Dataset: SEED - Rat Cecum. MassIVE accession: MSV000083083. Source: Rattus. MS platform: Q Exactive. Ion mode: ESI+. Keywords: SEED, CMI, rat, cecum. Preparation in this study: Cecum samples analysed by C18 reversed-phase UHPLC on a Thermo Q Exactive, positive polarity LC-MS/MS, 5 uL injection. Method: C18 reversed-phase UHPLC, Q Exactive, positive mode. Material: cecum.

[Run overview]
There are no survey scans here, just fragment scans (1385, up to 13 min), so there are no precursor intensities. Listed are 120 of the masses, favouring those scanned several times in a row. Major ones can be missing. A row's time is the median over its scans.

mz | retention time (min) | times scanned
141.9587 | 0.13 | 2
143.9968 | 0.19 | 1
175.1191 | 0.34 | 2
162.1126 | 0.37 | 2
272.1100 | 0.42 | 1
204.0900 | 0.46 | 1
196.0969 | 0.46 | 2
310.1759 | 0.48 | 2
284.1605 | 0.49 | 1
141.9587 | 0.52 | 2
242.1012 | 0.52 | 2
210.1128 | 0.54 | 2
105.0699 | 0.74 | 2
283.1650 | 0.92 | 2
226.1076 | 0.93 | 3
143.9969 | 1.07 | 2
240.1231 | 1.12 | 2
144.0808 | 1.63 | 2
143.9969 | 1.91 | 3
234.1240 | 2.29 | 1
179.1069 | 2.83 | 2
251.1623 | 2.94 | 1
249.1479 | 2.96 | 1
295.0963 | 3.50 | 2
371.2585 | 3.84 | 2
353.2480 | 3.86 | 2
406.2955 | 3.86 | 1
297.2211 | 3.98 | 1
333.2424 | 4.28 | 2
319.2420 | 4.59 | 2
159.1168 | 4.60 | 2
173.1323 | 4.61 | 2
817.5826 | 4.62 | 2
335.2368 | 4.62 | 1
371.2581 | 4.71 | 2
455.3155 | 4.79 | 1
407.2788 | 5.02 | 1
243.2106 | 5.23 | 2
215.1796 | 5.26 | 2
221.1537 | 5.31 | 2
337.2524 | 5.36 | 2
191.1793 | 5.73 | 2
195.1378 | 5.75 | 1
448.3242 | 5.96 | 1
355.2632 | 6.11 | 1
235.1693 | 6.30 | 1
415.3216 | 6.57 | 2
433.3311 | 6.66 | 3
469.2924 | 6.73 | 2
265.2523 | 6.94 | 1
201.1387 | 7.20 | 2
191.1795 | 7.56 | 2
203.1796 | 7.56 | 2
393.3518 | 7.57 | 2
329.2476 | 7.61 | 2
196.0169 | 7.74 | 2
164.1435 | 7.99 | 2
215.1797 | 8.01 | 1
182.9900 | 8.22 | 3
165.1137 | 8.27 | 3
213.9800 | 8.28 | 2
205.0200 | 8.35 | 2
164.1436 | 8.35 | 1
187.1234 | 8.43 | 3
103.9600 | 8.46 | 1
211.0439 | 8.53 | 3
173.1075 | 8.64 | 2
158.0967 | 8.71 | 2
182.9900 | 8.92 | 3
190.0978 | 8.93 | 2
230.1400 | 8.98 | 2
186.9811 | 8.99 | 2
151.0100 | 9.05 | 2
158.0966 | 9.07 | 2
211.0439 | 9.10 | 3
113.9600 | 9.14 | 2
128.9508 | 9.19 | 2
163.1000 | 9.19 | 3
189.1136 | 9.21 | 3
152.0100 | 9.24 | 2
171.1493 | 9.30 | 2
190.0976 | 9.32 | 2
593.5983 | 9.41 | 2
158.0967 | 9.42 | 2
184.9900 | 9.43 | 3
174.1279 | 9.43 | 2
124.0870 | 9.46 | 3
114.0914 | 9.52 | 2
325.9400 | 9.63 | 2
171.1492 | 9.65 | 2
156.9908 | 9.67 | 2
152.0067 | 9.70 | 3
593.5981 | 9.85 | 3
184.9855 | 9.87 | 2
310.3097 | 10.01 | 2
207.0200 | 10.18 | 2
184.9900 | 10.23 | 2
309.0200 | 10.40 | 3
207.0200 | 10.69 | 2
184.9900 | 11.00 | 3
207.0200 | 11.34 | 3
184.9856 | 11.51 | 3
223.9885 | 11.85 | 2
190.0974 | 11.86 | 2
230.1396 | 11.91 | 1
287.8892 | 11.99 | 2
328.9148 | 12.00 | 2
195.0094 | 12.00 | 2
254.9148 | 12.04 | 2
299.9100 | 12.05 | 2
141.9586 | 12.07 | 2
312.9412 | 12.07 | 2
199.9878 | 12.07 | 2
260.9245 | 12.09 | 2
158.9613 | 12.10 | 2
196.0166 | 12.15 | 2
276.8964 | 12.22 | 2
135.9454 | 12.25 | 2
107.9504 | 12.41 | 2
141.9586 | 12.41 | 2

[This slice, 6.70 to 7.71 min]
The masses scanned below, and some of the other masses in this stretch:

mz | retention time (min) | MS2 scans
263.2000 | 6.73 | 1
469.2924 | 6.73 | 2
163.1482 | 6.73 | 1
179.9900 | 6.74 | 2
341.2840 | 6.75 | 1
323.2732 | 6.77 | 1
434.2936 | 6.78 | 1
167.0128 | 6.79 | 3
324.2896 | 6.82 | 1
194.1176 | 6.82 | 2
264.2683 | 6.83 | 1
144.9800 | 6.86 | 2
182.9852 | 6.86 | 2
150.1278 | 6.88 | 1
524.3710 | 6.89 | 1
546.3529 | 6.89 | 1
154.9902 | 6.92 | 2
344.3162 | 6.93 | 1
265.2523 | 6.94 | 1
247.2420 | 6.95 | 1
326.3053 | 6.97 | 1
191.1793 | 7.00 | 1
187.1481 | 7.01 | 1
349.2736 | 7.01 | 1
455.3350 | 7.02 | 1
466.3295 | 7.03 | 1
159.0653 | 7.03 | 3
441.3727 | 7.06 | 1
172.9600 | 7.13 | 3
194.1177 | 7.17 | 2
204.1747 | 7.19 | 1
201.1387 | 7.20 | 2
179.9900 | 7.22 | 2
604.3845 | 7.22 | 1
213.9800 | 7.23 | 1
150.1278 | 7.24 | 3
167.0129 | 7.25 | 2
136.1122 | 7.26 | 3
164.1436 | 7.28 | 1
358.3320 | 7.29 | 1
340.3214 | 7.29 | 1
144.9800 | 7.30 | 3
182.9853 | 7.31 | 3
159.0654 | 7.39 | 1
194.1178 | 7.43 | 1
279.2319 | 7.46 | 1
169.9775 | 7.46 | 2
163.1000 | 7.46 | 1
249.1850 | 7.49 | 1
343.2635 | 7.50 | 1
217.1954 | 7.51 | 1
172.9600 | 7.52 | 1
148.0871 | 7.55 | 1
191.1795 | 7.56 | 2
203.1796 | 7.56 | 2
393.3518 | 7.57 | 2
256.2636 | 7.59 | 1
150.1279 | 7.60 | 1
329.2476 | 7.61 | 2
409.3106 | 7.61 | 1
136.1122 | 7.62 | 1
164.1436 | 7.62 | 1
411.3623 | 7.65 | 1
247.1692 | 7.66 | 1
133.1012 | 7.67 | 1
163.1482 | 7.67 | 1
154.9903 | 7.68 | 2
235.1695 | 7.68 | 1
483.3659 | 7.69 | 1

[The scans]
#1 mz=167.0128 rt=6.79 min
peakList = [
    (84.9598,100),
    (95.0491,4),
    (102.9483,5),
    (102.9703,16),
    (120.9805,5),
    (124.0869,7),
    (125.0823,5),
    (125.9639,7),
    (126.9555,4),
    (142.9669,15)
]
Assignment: Reads as inorganic or metal-containing ion.

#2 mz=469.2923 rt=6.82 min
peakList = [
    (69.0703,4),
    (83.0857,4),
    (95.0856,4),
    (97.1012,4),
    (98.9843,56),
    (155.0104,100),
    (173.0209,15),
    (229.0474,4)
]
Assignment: A weak lead: LPG O-16:1, C22H45O8P, [M+H]+.
Peak assignments:
- 229.0474 = C6H14O7P+
- 173.0209 = C3H10O6P+
- 155.0104 = C3H8O5P+
- 98.9843 = H4O4P+

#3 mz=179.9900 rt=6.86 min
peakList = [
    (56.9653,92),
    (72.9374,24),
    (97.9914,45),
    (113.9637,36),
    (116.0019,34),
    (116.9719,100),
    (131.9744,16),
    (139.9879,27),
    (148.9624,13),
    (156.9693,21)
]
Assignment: Reads as inorganic or metal-containing ion.

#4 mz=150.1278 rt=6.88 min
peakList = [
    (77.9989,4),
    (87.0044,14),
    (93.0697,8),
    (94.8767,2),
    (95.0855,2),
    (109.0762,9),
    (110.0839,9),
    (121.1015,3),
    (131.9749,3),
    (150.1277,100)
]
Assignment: Ion formula C10H16N+; adduct and structure open.

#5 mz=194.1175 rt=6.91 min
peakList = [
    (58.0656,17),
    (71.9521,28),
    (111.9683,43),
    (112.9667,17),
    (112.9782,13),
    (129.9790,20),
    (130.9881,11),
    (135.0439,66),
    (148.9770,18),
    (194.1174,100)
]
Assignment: C11H16NO2+; most likely C11H16NO2 as [M]+. No structure assigned.

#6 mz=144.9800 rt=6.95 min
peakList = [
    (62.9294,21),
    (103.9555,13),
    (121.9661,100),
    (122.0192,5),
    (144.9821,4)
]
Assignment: Reads as inorganic or metal-containing ion. This scan alone may not settle the call.

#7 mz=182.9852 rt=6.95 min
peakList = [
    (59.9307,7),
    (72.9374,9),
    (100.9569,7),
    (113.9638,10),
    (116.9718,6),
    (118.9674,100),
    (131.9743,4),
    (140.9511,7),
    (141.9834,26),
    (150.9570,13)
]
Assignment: Reads as inorganic or metal-containing ion.

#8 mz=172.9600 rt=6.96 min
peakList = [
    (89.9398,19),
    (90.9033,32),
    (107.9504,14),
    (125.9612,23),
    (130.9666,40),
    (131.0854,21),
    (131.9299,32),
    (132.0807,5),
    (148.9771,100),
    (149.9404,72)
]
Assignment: Reads as inorganic or metal-containing ion.

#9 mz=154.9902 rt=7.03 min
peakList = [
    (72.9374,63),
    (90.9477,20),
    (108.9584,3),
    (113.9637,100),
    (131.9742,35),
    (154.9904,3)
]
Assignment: Reads as inorganic or metal-containing ion.

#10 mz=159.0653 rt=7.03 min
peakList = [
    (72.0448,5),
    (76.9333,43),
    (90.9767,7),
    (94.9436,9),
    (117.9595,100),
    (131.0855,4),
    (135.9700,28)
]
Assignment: Reads as inorganic or metal-containing ion.

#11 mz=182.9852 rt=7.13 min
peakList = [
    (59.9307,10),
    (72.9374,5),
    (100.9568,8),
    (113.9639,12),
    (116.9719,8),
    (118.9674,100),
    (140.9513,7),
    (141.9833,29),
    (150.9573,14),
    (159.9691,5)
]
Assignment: Reads as inorganic or metal-containing ion.

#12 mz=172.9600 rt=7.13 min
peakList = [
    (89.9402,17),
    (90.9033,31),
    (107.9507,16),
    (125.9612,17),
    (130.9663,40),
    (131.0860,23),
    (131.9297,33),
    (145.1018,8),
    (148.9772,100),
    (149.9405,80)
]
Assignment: Reads as inorganic or metal-containing ion.

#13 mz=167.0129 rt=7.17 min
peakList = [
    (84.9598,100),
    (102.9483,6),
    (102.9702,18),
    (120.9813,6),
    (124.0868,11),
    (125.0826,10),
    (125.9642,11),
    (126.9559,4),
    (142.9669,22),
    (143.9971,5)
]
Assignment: Reads as inorganic or metal-containing ion.

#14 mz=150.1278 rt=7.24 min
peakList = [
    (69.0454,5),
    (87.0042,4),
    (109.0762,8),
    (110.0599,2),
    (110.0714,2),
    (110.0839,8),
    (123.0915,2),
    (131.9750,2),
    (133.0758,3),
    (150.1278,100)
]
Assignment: Ion formula C10H16N+; adduct and structure open. This scan alone may not settle the call.

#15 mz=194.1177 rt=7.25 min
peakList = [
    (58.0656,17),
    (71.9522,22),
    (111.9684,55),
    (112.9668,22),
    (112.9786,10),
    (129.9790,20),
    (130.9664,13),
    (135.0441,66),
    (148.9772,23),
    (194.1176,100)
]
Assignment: C11H16NO2+; most likely C11H16NO2 as [M]+. No structure assigned.

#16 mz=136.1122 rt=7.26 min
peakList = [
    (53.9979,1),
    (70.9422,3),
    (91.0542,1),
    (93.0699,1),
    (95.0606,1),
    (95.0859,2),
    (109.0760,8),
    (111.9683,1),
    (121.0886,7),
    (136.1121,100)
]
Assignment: Ion formula C9H14N+; adduct and structure open.

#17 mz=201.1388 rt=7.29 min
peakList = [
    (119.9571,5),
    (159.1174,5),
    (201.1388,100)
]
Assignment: C13H17N2+; most likely C13H16N2 as [M+H]+. No structure assigned. This scan alone may not settle the call.
Peak assignments:
- 201.1388 = C13H17N2+ precursor
- 159.1174 = C12H15+ (CH2N2 lost)

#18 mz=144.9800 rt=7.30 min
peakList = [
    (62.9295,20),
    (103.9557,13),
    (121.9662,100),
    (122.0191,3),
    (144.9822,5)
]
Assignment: Reads as inorganic or metal-containing ion. This scan alone may not settle the call.

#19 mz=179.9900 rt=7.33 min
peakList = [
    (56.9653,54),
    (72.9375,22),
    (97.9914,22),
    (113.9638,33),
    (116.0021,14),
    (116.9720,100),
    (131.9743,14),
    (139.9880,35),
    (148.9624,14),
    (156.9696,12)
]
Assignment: Reads as inorganic or metal-containing ion.

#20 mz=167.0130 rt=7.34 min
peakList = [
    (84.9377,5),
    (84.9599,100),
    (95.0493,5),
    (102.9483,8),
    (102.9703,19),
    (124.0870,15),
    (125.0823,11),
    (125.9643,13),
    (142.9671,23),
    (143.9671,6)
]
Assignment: Reads as inorganic or metal-containing ion.

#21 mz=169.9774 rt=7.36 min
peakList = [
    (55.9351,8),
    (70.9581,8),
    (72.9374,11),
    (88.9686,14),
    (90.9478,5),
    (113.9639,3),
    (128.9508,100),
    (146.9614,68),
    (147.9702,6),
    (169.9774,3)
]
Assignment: Reads as inorganic or metal-containing ion.

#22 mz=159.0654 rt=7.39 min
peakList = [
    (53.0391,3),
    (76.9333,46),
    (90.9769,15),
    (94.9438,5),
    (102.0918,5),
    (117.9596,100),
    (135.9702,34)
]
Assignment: Reads as inorganic or metal-containing ion.

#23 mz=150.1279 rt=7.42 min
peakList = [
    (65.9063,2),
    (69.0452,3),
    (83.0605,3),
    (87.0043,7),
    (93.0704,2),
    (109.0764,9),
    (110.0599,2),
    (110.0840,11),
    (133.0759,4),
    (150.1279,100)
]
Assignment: Ion formula C10H16N+; adduct and structure open. This scan alone may not settle the call.

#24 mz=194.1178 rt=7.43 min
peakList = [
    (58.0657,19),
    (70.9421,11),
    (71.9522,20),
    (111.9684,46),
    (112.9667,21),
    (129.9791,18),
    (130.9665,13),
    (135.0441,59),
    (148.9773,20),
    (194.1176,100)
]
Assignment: C11H16NO2+; most likely C11H16NO2 as [M]+. No structure assigned.

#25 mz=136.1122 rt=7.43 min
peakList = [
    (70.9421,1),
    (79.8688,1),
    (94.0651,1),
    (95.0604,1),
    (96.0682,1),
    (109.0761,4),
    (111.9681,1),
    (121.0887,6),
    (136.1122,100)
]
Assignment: Ion formula C9H14N+; adduct and structure open.

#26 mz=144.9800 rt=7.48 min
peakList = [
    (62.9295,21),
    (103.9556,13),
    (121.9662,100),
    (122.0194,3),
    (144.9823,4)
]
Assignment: Reads as inorganic or metal-containing ion. This scan alone may not settle the call.

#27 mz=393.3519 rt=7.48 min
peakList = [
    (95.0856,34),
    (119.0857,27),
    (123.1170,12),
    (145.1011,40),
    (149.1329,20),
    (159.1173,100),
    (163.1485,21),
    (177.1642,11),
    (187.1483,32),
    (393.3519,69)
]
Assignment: Ion formula probably C29H45+.
Peak assignments:
- 393.3519 = C29H45+ precursor
- 187.1483 = C14H19+
- 177.1642 = C13H21+
- 163.1485 = C12H19+
- 159.1173 = C12H15+
- 149.1329 = C11H17+
- 145.1011 = C11H13+
- 123.1170 = C9H15+
- 119.0857 = C9H11+
- 95.0856 = C7H11+
Possible structures for C29H44 [M+H]+ (probability):
- Cc1ccc2c(c1C)CCC1C2(C)CCC2C3(C)CCCC(C)(C)C3CCC12C: 12%
- something else: 88%

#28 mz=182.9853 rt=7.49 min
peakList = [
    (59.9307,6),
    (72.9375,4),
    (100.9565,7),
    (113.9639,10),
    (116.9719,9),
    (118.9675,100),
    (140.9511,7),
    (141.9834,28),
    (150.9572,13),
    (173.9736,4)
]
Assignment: Reads as inorganic or metal-containing ion.

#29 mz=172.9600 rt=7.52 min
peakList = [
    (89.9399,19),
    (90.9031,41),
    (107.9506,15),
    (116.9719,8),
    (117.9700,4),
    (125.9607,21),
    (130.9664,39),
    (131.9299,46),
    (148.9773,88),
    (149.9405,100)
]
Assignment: Reads as inorganic or metal-containing ion.

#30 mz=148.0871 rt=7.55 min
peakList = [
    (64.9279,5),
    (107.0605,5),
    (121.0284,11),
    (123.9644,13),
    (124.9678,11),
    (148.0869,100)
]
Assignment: Ion formula probably C8H10N3+.

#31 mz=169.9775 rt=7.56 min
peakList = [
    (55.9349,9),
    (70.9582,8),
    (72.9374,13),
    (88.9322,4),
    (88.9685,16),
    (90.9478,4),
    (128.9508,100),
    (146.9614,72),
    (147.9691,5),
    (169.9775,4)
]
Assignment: Reads as inorganic or metal-containing ion.

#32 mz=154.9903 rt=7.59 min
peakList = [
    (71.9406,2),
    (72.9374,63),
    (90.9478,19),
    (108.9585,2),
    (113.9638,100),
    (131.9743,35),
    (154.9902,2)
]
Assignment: Reads as inorganic or metal-containing ion.

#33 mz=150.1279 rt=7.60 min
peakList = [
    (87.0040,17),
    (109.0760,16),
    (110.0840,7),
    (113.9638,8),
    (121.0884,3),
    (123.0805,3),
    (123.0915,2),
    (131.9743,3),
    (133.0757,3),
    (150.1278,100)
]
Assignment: Ion formula C10H16N+; adduct and structure open.

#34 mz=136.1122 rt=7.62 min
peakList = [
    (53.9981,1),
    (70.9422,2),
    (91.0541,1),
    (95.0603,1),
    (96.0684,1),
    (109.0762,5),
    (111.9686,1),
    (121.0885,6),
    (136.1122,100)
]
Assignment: Ion formula C9H14N+; adduct and structure open.

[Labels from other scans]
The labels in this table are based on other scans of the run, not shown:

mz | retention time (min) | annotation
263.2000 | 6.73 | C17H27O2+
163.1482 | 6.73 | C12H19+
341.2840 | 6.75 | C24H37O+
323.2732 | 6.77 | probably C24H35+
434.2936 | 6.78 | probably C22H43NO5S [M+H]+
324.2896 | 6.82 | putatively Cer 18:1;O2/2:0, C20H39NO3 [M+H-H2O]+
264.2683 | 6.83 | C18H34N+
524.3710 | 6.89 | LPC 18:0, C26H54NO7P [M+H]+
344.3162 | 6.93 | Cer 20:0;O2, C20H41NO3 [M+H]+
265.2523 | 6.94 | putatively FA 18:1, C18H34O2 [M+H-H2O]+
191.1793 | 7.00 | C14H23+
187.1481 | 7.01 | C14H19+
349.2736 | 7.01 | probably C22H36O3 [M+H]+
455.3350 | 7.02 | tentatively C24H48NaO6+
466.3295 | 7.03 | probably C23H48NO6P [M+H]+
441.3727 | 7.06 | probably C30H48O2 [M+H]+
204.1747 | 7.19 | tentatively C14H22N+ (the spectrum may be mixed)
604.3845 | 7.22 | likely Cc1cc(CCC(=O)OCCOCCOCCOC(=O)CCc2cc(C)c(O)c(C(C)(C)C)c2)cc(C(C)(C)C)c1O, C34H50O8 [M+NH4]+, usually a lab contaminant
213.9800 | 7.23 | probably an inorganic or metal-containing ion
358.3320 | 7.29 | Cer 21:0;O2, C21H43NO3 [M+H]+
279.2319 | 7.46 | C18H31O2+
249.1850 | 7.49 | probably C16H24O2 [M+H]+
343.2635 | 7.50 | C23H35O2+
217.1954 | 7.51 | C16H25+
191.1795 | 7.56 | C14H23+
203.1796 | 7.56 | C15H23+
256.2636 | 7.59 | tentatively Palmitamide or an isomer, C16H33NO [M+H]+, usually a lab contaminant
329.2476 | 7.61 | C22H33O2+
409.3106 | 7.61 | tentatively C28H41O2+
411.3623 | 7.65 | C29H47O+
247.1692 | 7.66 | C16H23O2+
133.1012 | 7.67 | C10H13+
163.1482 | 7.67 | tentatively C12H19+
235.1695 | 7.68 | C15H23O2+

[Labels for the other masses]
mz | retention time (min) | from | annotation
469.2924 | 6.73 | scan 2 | tentatively LPG O-16:1, C22H45O8P [M+H]+
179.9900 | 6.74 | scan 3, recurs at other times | probably an inorganic or metal-containing ion (perhaps background, or a peak's tail)
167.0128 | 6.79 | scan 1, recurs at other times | probably an inorganic or metal-containing ion (perhaps background, or a peak's tail)
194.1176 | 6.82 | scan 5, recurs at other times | probably C11H16NO2 [M]+ (perhaps background, or a peak's tail)
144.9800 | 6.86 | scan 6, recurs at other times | probably an inorganic or metal-containing ion (perhaps background, or a peak's tail)
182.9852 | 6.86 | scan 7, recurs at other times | probably an inorganic or metal-containing ion (perhaps background, or a peak's tail)
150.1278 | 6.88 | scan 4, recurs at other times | probably C10H16N+ (perhaps background, or a peak's tail)
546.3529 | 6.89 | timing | probably [M+Na]+ of the molecule that gives 524.3710 (LPC 18:0)
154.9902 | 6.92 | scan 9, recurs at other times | probably an inorganic or metal-containing ion (perhaps background, or a peak's tail)
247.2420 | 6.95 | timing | probably [M+H-2H2O]+ of the molecule that gives 265.2523 (putatively FA 18:1)
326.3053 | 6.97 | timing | probably [M+H-H2O]+ of the molecule that gives 344.3162 (Cer 20:0;O2)
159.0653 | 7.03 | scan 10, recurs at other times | probably an inorganic or metal-containing ion (perhaps background, or a peak's tail)
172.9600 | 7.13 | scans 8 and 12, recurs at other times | probably an inorganic or metal-containing ion (perhaps background, or a peak's tail)
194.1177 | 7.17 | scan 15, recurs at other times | probably C11H16NO2 [M]+ (perhaps background, or a peak's tail)
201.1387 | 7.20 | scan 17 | probably C13H16N2 [M+H]+
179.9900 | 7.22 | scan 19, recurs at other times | probably an inorganic or metal-containing ion (perhaps background, or a peak's tail)
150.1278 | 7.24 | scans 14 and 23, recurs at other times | probably C10H16N+ (perhaps background, or a peak's tail)
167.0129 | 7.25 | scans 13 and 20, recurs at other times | probably an inorganic or metal-containing ion (perhaps background, or a peak's tail)
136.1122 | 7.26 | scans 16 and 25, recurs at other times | probably C9H14N+ (perhaps background, or a peak's tail)
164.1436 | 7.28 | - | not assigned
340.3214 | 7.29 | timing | probably [M+H-H2O]+ of the molecule that gives 358.3320 (Cer 21:0;O2)
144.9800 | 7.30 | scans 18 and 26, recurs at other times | probably an inorganic or metal-containing ion (perhaps background, or a peak's tail)
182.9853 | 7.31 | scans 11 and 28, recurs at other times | probably an inorganic or metal-containing ion (perhaps background, or a peak's tail)
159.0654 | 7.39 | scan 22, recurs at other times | probably an inorganic or metal-containing ion (perhaps background, or a peak's tail)
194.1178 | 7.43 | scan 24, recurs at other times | probably C11H16NO2 [M]+ (perhaps background, or a peak's tail)
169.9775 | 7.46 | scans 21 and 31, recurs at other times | probably an inorganic or metal-containing ion (perhaps background, or a peak's tail)
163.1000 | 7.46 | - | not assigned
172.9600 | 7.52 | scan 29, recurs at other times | probably an inorganic or metal-containing ion (perhaps background, or a peak's tail)
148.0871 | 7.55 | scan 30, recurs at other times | tentatively C8H10N3+ (perhaps background, or a peak's tail)
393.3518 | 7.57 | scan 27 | tentatively C29H45+
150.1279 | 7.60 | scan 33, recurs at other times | probably C10H16N+ (perhaps background, or a peak's tail)
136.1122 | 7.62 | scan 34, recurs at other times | probably C9H14N+ (perhaps background, or a peak's tail)
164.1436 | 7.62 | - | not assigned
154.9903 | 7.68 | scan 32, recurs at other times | probably an inorganic or metal-containing ion (perhaps background, or a peak's tail)
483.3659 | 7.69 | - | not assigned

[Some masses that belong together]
- At 6.89 min, 2 masses probably come from one molecule, LPC 18:0 (C26H54NO7P): 524.3710 [M+H]+ and 546.3529 [M+Na]+.
- At 6.93 min, 2 masses probably come from one molecule, Cer 20:0;O2 (C20H41NO3): 344.3162 [M+H]+ and 326.3053 [M+H-H2O]+.
- At 6.94 min, 2 masses probably come from one molecule, putatively FA 18:1 (C18H34O2): 265.2523 [M+H-H2O]+ and 247.2420 [M+H-2H2O]+.
- At 7.29 min, 2 masses probably come from one molecule, Cer 21:0;O2 (C21H43NO3): 358.3320 [M+H]+ and 340.3214 [M+H-H2O]+.